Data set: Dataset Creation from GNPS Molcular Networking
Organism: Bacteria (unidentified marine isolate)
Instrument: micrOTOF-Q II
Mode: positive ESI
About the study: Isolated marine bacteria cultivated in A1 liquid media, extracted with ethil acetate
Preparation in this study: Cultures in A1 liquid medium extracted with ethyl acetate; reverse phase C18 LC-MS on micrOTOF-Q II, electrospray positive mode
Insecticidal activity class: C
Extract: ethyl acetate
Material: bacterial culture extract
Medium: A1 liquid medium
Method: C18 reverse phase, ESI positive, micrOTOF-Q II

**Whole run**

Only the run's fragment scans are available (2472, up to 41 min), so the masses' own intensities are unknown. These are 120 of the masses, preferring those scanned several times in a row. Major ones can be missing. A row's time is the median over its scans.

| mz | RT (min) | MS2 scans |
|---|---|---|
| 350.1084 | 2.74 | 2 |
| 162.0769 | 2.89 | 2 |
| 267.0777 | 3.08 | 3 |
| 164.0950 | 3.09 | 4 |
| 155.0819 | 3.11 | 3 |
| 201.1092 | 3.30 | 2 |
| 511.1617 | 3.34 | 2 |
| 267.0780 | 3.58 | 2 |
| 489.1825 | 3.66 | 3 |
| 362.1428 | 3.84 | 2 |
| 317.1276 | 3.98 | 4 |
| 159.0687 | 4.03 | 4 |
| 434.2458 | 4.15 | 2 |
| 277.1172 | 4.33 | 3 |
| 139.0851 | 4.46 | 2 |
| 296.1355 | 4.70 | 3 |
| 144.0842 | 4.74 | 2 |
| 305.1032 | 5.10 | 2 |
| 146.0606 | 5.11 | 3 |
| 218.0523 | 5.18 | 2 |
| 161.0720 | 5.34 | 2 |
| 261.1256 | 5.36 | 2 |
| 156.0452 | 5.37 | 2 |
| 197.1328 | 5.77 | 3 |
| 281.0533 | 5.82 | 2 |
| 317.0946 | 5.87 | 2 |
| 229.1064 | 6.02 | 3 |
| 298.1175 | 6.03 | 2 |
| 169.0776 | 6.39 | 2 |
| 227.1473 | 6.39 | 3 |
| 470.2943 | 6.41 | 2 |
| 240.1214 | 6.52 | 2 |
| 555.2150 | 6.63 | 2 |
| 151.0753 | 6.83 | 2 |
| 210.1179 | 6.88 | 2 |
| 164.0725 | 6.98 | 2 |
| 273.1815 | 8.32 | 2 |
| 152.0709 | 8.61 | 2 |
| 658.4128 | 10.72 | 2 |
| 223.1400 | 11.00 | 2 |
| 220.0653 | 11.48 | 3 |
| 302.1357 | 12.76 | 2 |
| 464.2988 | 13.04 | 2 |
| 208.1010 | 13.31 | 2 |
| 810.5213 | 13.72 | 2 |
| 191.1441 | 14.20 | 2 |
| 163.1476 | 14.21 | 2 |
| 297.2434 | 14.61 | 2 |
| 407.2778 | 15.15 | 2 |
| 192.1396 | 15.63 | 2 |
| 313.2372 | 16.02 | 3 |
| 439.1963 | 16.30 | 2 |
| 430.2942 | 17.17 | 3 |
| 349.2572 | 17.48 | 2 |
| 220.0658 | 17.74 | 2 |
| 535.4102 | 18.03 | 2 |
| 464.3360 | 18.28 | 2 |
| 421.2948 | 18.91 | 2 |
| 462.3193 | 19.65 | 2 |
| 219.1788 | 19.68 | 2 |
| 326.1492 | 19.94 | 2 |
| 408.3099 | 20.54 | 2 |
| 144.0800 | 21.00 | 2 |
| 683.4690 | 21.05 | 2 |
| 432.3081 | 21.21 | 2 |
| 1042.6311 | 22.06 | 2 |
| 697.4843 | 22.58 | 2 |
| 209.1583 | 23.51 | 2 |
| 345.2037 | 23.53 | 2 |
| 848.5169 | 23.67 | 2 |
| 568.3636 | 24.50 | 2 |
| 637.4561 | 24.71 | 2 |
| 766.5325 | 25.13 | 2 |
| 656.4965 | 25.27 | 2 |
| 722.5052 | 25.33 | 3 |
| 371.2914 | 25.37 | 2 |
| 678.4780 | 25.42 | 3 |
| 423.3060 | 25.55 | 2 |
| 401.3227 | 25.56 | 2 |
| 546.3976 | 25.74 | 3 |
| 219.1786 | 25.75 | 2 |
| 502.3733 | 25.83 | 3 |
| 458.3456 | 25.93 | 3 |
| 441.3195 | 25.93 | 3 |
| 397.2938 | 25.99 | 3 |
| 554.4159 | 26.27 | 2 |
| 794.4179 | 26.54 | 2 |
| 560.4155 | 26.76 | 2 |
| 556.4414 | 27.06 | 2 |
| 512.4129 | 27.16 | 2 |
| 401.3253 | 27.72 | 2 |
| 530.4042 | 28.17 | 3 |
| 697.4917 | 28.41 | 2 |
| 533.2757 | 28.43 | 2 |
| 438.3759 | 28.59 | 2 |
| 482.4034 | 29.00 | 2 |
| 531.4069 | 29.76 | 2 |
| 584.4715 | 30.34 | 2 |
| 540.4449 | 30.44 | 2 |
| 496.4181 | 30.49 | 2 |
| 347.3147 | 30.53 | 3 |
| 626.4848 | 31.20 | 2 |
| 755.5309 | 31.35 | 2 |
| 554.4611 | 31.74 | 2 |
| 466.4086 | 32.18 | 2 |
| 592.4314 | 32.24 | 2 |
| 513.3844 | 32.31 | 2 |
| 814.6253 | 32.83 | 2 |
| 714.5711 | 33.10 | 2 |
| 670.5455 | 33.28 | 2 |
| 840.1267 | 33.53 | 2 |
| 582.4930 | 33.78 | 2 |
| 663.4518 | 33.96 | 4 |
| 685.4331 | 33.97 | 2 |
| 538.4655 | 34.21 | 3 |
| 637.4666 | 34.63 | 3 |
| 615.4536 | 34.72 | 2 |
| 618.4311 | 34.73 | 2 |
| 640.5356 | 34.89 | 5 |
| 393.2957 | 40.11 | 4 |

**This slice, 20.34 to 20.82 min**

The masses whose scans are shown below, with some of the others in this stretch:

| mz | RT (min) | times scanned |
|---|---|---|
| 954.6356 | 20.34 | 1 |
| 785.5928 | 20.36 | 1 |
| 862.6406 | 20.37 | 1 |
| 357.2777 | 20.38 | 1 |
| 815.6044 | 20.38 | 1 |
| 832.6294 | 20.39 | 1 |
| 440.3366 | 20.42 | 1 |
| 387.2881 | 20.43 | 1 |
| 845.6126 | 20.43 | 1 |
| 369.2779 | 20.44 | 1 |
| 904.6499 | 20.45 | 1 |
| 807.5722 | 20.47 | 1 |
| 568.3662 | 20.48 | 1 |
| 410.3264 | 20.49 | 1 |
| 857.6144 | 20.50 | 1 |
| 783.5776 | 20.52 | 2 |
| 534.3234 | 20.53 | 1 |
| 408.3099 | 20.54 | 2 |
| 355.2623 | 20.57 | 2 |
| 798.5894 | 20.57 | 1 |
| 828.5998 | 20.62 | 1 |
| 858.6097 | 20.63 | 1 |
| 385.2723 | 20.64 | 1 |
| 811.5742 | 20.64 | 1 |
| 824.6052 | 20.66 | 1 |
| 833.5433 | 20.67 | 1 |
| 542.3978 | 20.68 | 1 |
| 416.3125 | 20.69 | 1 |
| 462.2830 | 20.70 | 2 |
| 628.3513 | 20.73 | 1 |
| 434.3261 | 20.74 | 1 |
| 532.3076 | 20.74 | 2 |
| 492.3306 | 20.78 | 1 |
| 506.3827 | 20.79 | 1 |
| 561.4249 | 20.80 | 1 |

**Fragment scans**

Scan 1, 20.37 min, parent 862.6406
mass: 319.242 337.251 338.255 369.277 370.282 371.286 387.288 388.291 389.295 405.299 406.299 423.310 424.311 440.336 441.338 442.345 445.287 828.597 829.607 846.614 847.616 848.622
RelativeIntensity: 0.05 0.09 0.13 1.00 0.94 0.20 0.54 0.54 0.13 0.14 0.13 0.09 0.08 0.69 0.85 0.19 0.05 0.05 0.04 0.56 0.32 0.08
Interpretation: [2M+NH4]+ of C25H42O5; a weak lead is Cholic Acid, Methyl Ester, COC(=O)CCC(C)C1CCC2C3C(O)CC4CC(O)CCC4(C)C3CC(O)C12C or something close to it. Class: Steroids and steroid derivatives. Another ion of the same compound would help confirm this.
Peaks: 319.242 C24H31+ | 337.251 C24H33O+ | 338.255 C16H36NO6+ | 369.277 C25H37O2+ | 387.288 C25H39O3+ | 405.299 C25H41O4+ | 423.310 C25H43O5+ | 440.336 C25H46NO5+ | 442.345 C32H44N+ | 445.287 C34H37+ | 828.597 C49H82NO9+

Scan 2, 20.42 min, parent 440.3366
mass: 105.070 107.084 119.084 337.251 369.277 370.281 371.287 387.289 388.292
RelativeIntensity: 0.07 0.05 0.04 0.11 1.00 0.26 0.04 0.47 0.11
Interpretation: Appears at about the same time as scan 1, and the two masses fit one molecule, C25H42O5, as [2M+NH4]+ there and [M+NH4]+ here. The ion is then C25H46NO5+.
Peaks: 105.070 C8H9+ | 107.084 C8H11+ | 119.084 C9H11+ | 337.251 C24H33O+ | 369.277 C25H37O2+ | 387.289 C25H39O3+ (loss of 2 H2O + NH3)

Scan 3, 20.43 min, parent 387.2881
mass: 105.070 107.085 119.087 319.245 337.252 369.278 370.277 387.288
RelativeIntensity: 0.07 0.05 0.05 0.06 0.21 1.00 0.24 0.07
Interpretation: Comes out with scan 1, and together they fit one molecule, C25H42O5, as [2M+NH4]+ there and [M+H-2H2O]+ here. That would make the ion C25H39O3+.
Peaks: 105.070 C8H9+ | 107.085 C8H11+ | 119.087 C9H11+ | 337.252 C24H33O+ | 369.278 C25H37O2+ (loss of H2O) | 387.288 precursor

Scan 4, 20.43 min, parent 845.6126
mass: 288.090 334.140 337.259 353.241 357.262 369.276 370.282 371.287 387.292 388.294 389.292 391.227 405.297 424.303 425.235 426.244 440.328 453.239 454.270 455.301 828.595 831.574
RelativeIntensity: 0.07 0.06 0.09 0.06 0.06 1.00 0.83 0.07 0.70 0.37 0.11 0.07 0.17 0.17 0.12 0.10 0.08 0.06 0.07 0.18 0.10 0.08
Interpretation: Elutes with scan 1, and the two masses fit one molecule, C25H42O5, as [2M+NH4]+ there and [2M+H]+ here. That would make the ion C50H85O10+.
Possible structures for C25H42O5 [2M+H]+ (probability): Cholic Acid, Methyl Ester, COC(=O)CCC(C)C1CCC2C3C(O)CC4CC(O)CCC4(C)C3CC(O)C12C (0.20) | COC(=O)CCC(C)C1CCC2C3C(O)CC4(O)CC(O)CCC4(C)C3CCC12C (0.04) | other (0.76)
Peaks: 337.259 C17H37O6+ | 357.262 C20H37O5+ | 369.276 C25H37O2+ | 387.292 C25H39O3+ | 389.292 C21H41O6+ | 405.297 C25H41O4+ | 425.235 C19H37O10+ | 453.239 C31H33O3+ | 455.301 C25H43O7+

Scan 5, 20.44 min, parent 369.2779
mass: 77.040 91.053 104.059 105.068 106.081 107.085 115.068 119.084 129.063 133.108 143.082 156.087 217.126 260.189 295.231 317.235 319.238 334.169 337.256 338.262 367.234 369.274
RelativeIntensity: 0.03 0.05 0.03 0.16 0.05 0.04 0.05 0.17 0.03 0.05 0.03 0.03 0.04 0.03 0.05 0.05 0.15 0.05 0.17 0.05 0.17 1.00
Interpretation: Composition C25H37O2+; not identified further. Another ion of the same compound would help confirm this.

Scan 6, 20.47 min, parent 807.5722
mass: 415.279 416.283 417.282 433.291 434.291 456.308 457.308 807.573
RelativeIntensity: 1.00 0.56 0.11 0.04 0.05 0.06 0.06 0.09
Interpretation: Composition C48H80NaO8+; not identified further. Class: Steroids and steroid derivatives.

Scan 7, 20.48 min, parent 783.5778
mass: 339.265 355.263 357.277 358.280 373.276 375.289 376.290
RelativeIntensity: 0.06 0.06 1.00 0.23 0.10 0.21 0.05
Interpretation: [M+H]+ of C48H78O8; a weak lead is CC(CCC(=O)O)C1CCC2C3C(O)CC4CC(OC(=O)CCC(C)C5CCC6C7C(O)CC8CC(O)CCC8(C)C7CC(O)C56C)CCC4(C)C3CCC12C or something close to it.
Possible structures for C48H78O8 [M+H]+ (probability): CC(CCC(=O)O)C1CCC2C3C(O)CC4CC(OC(=O)CCC(C)C5CCC6C7C(O)CC8CC(O)CCC8(C)C7CC(O)C56C)CCC4(C)C3CCC12C (0.38) | CC(CCC(=O)OC1CCC2(C)C(C1)CC(O)C1C2CC(O)C2(C)C(C(C)CCC(=O)O)CCC12)C1CCC2C3CCC4CC(O)CCC4(C)C3CC(O)C12C (0.10) | CC(CCC(=O)OC1CCC2(C)C(C1)CC(O)C1C2CC(O)C2(C)C(C(C)CCC(=O)O)CCC12)C1CCC2C3C(O)CC4CC(O)CCC4(C)C3CCC12C (0.07) | other (0.45)
Peaks: 339.265 C24H35O+ | 355.263 C24H35O2+ | 357.277 C24H37O2+ | 373.276 C24H37O3+ | 375.289 C24H39O3+

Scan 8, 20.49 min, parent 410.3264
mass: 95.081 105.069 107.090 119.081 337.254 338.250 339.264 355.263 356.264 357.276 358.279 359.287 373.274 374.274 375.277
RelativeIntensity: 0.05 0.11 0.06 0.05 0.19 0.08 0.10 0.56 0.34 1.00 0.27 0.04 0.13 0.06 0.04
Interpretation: Best ion formula, uncertain: C24H44NO4+. This scan alone may not settle the call. Some main peaks are unassigned, so the spectrum may be mixed.

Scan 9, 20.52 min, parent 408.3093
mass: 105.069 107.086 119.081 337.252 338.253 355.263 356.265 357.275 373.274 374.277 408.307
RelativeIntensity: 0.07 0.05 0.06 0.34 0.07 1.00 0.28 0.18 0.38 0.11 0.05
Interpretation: [M+NH4]+ of C24H38O4; best candidate, uncertain: 3a,7k-chenodeoxy-cholic-acid, CC(CCC(=O)O)C1CCC2C3C(=O)CC4CC(O)CCC4(C)C3CCC12C. Class: Steroids and steroid derivatives.
Possible structures for C24H38O4 [M+NH4]+ (probability): 3a,7k-chenodeoxy-cholic-acid, CC(CCC(=O)O)C1CCC2C3C(=O)CC4CC(O)CCC4(C)C3CCC12C (0.60) | 12alpha-hydroxy-3-oxo-5beta-cholan-24-oate, CC(CCC(=O)O)C1CCC2C3CCC4CC(=O)CCC4(C)C3CC(O)C12C (0.17) | CC(CCC(=O)O)C1CCC2C3CC(=O)C4CC(O)CCC4(C)C3CCC12C (0.05) | other (0.18)
Peaks: 105.069 C8H9+ | 107.086 C8H11+ | 337.252 C24H33O+ | 355.263 C24H35O2+ (loss of 2 H2O + NH3) | 373.274 C24H37O3+ (loss of H2O + NH3) | 408.307 precursor

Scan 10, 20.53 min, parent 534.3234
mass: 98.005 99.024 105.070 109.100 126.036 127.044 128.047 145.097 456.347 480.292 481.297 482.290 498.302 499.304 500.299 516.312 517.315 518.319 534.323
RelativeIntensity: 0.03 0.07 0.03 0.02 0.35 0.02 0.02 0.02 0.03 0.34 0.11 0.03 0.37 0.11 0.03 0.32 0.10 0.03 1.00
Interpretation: Best ion formula, uncertain: C30H48NO5S+.
Possible structures for C30H47NO5S [M+H]+ (probability): Cc1ncsc1CCOC(=O)CCC(C)C1CCC2C3C(O)CC4CC(O)CCC4(C)C3CC(O)C12C (in silico) (0.15) | other (0.85)
Peaks: 98.005 C4H4NS+ | 99.024 C5H7S+ | 105.070 C8H9+ | 109.100 C8H13+ | 126.036 C6H8NS+ | 456.347 C29H46NO3+ (loss of CH2O2S) | 480.292 C30H42NO2S+ (loss of 3 H2O) | 482.290 C26H44NO5S+ (loss of C4H4) | 498.302 C30H44NO3S+ (loss of 2 H2O) | 516.312 C30H46NO4S+ (loss of H2O) | 534.323 precursor

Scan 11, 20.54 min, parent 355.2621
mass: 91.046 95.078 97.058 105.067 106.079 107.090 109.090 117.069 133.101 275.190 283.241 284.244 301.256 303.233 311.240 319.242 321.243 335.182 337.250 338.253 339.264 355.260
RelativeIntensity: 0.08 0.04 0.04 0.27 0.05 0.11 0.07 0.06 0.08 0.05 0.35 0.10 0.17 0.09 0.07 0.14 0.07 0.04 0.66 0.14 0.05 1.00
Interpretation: Composition C24H35O2+; not identified further. Possibly formed in the source.
Peaks: 117.069 C9H9+ | 133.101 C10H13+ | 283.241 C21H31+ (loss of C3H4O2) | 303.233 C20H31O2+ (loss of C4H4) | 319.242 C24H31+ (loss of 2 H2O) | 337.250 C24H33O+ (loss of H2O) | 355.260 precursor

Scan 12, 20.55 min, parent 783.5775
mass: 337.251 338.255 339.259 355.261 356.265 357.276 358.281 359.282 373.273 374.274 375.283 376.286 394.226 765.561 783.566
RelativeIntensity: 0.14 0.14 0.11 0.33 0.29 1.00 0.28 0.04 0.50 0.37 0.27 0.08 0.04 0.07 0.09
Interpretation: [M+H]+ of C48H78O8; a weak lead is CC(CCC(=O)O)C1CCC2C3C(O)CC4CC(OC(=O)CCC(C)C5CCC6C7C(O)CC8CC(O)CCC8(C)C7CC(O)C56C)CCC4(C)C3CCC12C or something close to it.
Possible structures for C48H78O8 [M+H]+ (probability): CC(CCC(=O)O)C1CCC2C3C(O)CC4CC(OC(=O)CCC(C)C5CCC6C7C(O)CC8CC(O)CCC8(C)C7CC(O)C56C)CCC4(C)C3CCC12C (0.38) | CC(CCC(=O)OC1CCC2(C)C(C1)CC(O)C1C2CC(O)C2(C)C(C(C)CCC(=O)O)CCC12)C1CCC2C3CCC4CC(O)CCC4(C)C3CC(O)C12C (0.10) | CC(CCC(=O)OC1CCC2(C)C(C1)CC(O)C1C2CC(O)C2(C)C(C(C)CCC(=O)O)CCC12)C1CCC2C3C(O)CC4CC(O)CCC4(C)C3CCC12C (0.07) | other (0.45)
Peaks: 337.251 C24H33O+ | 355.261 C24H35O2+ | 357.276 C24H37O2+ | 373.273 C24H37O3+ | 765.561 C48H77O7+ (loss of H2O) | 783.566 precursor

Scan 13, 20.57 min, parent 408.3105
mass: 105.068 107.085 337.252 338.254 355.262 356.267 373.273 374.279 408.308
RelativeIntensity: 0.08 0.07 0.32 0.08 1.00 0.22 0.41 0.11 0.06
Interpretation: [M+NH4]+ of C24H38O4; best candidate, uncertain: 3a,7k-chenodeoxy-cholic-acid, CC(CCC(=O)O)C1CCC2C3C(=O)CC4CC(O)CCC4(C)C3CCC12C. Class: Steroids and steroid derivatives.
Possible structures for C24H38O4 [M+NH4]+ (probability): 3a,7k-chenodeoxy-cholic-acid, CC(CCC(=O)O)C1CCC2C3C(=O)CC4CC(O)CCC4(C)C3CCC12C (0.60) | 12alpha-hydroxy-3-oxo-5beta-cholan-24-oate, CC(CCC(=O)O)C1CCC2C3CCC4CC(=O)CCC4(C)C3CC(O)C12C (0.17) | CC(CCC(=O)O)C1CCC2C3CC(=O)C4CC(O)CCC4(C)C3CCC12C (0.05) | other (0.18)
Peaks: 105.068 C8H9+ | 107.085 C8H11+ | 337.252 C24H33O+ | 355.262 C24H35O2+ (loss of 2 H2O + NH3) | 373.273 C24H37O3+ (loss of H2O + NH3) | 408.308 precursor

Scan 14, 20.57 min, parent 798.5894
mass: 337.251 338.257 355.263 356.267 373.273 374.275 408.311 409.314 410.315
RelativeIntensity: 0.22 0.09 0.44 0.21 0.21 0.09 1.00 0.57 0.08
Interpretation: Appears at about the same time as scan 9, and the two masses fit one molecule, C24H38O4, as [M+NH4]+ there and [2M+NH4]+ here. [2M+NH4]+ of C24H38O4; best candidate, uncertain: 3a,7k-chenodeoxy-cholic-acid, CC(CCC(=O)O)C1CCC2C3C(=O)CC4CC(O)CCC4(C)C3CCC12C. Class: Steroids and steroid derivatives. Another ion of the same compound would help confirm this.
Peaks: 337.251 C24H33O+ | 355.263 C24H35O2+ | 373.273 C24H37O3+ | 408.311 C24H42NO4+ | 409.314 C21H45O7+

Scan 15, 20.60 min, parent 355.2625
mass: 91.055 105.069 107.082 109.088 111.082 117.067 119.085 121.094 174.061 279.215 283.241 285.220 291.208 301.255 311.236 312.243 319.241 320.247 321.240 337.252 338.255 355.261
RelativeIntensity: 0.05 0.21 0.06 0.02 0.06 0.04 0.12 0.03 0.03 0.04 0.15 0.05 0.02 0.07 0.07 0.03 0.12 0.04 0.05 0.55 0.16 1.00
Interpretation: Best ion formula, uncertain: C24H35O2+. Possibly formed in the source.
Peaks: 91.055 C7H7+ | 105.069 C8H9+ | 119.085 C9H11+ | 283.241 C21H31+ (loss of C3H4O2) | 285.220 C20H29O+ (loss of C4H6O) | 291.208 C22H27+ | 311.236 C22H31O+ (loss of C2H4O) | 319.241 C24H31+ (loss of 2 H2O) | 337.252 C24H33O+ (loss of H2O) | 355.261 precursor

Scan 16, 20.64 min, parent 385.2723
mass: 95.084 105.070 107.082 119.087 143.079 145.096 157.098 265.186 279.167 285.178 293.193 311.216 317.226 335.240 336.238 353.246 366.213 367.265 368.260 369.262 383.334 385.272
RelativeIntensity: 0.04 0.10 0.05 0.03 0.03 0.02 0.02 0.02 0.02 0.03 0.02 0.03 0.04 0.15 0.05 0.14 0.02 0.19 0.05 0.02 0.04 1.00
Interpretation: Best ion formula, uncertain: C25H37O3+.

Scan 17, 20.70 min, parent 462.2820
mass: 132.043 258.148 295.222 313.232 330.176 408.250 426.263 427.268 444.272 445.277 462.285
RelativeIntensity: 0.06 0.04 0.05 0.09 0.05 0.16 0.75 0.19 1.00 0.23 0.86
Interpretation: C26H39NO6, [M+H]+: 17-phenyl trinor Prostaglandin F2-alpha serinol amide or an isomer (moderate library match). O=C(CCCC=CCC1C(O)CC(O)C1C=CC(O)CCc1ccccc1)NC(CO)CO. Class: Lipids and lipid-like molecules / Fatty Acyls.
Peaks: 408.250 C26H34NO3+ (loss of 3 H2O) | 426.263 C26H36NO4+ (loss of 2 H2O) | 444.272 C26H38NO5+ (loss of H2O) | 462.285 precursor

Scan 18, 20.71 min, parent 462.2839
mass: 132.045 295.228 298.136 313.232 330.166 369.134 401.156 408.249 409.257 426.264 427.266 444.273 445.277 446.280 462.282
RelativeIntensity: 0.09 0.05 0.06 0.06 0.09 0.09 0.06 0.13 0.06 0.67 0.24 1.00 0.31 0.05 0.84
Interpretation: Level 3: C26H39NO6 | [M+H]+ | 17-phenyl trinor Prostaglandin F2-alpha serinol amide or isomer | c1cccc(CCC(O)C=CC2C(O)CC(O)C2CC=CCCCC(=O)NC(CO)CO)c1. Class: Lipids and lipid-like molecules / Fatty Acyls.
Peaks: 408.249 C26H34NO3+ (loss of 3 H2O) | 409.257 C23H37O6+ (loss of C3H3N) | 426.264 C26H36NO4+ (loss of 2 H2O) | 444.273 C26H38NO5+ (loss of H2O) | 462.282 precursor

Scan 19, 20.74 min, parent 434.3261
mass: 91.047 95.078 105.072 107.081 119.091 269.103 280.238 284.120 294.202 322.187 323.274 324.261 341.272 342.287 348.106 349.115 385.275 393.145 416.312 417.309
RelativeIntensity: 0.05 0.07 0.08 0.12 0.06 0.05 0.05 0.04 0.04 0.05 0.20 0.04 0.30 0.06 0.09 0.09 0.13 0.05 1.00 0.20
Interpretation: Best ion formula, uncertain: C26H44NO4+. Class: Steroids and steroid derivatives.
Peaks: 294.202 C17H28NO3+ | 323.274 C24H35+ | 385.275 C25H37O3+ | 416.312 C26H42NO3+ (loss of H2O)

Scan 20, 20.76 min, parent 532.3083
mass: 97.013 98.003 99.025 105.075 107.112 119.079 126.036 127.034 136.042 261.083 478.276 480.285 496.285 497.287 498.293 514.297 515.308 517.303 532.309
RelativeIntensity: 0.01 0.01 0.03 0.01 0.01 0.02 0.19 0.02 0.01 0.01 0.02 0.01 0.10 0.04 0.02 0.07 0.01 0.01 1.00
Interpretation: Mass differences fit H2O to 514.297, 2 H2O to 496.285, 3 H2O to 478.276. Low-mass fragments fit 119.079 C4H11N2O2+. Formula: undetermined. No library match.

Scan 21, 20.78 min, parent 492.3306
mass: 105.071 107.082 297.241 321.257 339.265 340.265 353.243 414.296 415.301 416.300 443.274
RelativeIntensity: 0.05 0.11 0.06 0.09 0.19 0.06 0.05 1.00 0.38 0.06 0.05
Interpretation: C28H46NO6+; most likely C28H45NO6 as [M+H]+. No structure assigned. Class: Steroids and steroid derivatives.
Possible structures for C28H45NO6 [M+H]+ (probability): CC(=O)OC1CCC2(C)C(CCC3C2CC(O)C2(C)C(C(C)CCC(=O)NCC(=O)O)CCC32)C1 (in silico) (0.09) | CC(=O)OC1CCC2(C)C(C1)CC(O)C1C2CCC2(C)C(C(C)CCC(=O)NCC(=O)O)CCC12 (in silico) (0.03) | other (0.88)
Peaks: 297.241 C18H33O3+ | 339.265 C24H35O+ | 340.265 C23H34NO+ | 414.296 C26H40NO3+ (loss of C2H6O3) | 443.274 C27H39O5+

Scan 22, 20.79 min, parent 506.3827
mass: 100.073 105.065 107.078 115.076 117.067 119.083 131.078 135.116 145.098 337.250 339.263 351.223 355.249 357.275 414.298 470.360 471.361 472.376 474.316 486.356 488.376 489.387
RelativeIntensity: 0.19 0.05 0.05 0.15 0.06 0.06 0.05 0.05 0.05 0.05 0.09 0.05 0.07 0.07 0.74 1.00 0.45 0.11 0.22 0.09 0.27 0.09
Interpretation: C30H52NO5+; most likely C30H51NO5 as [M+H]+. No structure assigned.

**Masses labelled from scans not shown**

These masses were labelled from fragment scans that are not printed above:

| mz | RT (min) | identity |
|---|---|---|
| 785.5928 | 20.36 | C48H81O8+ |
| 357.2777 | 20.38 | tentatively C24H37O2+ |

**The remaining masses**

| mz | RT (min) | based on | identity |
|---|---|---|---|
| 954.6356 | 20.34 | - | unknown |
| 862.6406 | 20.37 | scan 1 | tentatively Cholic Acid, Methyl Ester or an isomer, C25H42O5 [2M+NH4]+ |
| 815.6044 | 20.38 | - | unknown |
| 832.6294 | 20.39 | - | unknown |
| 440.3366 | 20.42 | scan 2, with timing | probably [M+NH4]+ of the molecule that gives 862.6406 (tentatively Cholic Acid, Methyl Ester or an isomer) |
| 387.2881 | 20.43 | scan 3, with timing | probably [M+H-2H2O]+ of the molecule that gives 862.6406 (tentatively Cholic Acid, Methyl Ester or an isomer) |
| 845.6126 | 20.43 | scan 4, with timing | probably [2M+H]+ of the molecule that gives 862.6406 (tentatively Cholic Acid, Methyl Ester or an isomer) |
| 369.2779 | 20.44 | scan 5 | probably C25H37O2+ |
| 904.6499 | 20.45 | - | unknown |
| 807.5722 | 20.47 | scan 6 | C48H80NaO8+ |
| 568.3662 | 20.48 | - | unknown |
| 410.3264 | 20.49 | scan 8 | tentatively C24H44NO4+ (the spectrum may be mixed) |
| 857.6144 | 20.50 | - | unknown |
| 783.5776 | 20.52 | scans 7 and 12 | tentatively CC(CCC(=O)O)C1CCC2C3C(O)CC4CC(OC(=O)CCC(C)C5CCC6C7C(O)CC8CC(O)CCC8(C)C7CC(O)C56C)CCC4(C)C3CCC12C or an isomer, C48H78O8 [M+H]+ |
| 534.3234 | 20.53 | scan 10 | tentatively C30H48NO5S+ |
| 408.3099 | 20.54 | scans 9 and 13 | tentatively 3a,7k-chenodeoxy-cholic-acid, C24H38O4 [M+NH4]+ |
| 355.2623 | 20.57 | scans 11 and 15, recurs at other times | probably C24H35O2+ (perhaps background, or a peak's tail) |
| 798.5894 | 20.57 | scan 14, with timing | probably [2M+NH4]+ of the molecule that gives 408.3099 (tentatively 3a,7k-chenodeoxy-cholic-acid) |
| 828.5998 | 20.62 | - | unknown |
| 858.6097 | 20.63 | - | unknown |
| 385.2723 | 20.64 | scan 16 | tentatively C25H37O3+ |
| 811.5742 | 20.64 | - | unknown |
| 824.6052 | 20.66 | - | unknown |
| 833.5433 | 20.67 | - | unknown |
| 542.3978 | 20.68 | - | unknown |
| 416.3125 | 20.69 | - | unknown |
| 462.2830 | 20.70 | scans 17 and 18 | tentatively 17-phenyl trinor Prostaglandin F2-alpha serinol amide or an isomer, C26H39NO6 [M+H]+ |
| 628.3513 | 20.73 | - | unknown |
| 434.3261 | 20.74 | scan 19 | tentatively C26H44NO4+ |
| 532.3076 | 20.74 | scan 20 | unknown |
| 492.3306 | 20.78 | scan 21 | probably C28H45NO6 [M+H]+ |
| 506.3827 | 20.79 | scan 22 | probably C30H51NO5 [M+H]+ |
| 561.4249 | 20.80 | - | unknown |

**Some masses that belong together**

- At 20.37 min, 4 masses probably come from one molecule, tentatively Cholic Acid, Methyl Ester or an isomer (C25H42O5): 862.6406 [2M+NH4]+, 440.3366 [M+NH4]+, 387.2881 [M+H-2H2O]+ and 845.6126 [2M+H]+.
- At 20.54 min, 2 masses probably come from one molecule, tentatively 3a,7k-chenodeoxy-cholic-acid (C24H38O4): 408.3099 [M+NH4]+ and 798.5894 [2M+NH4]+.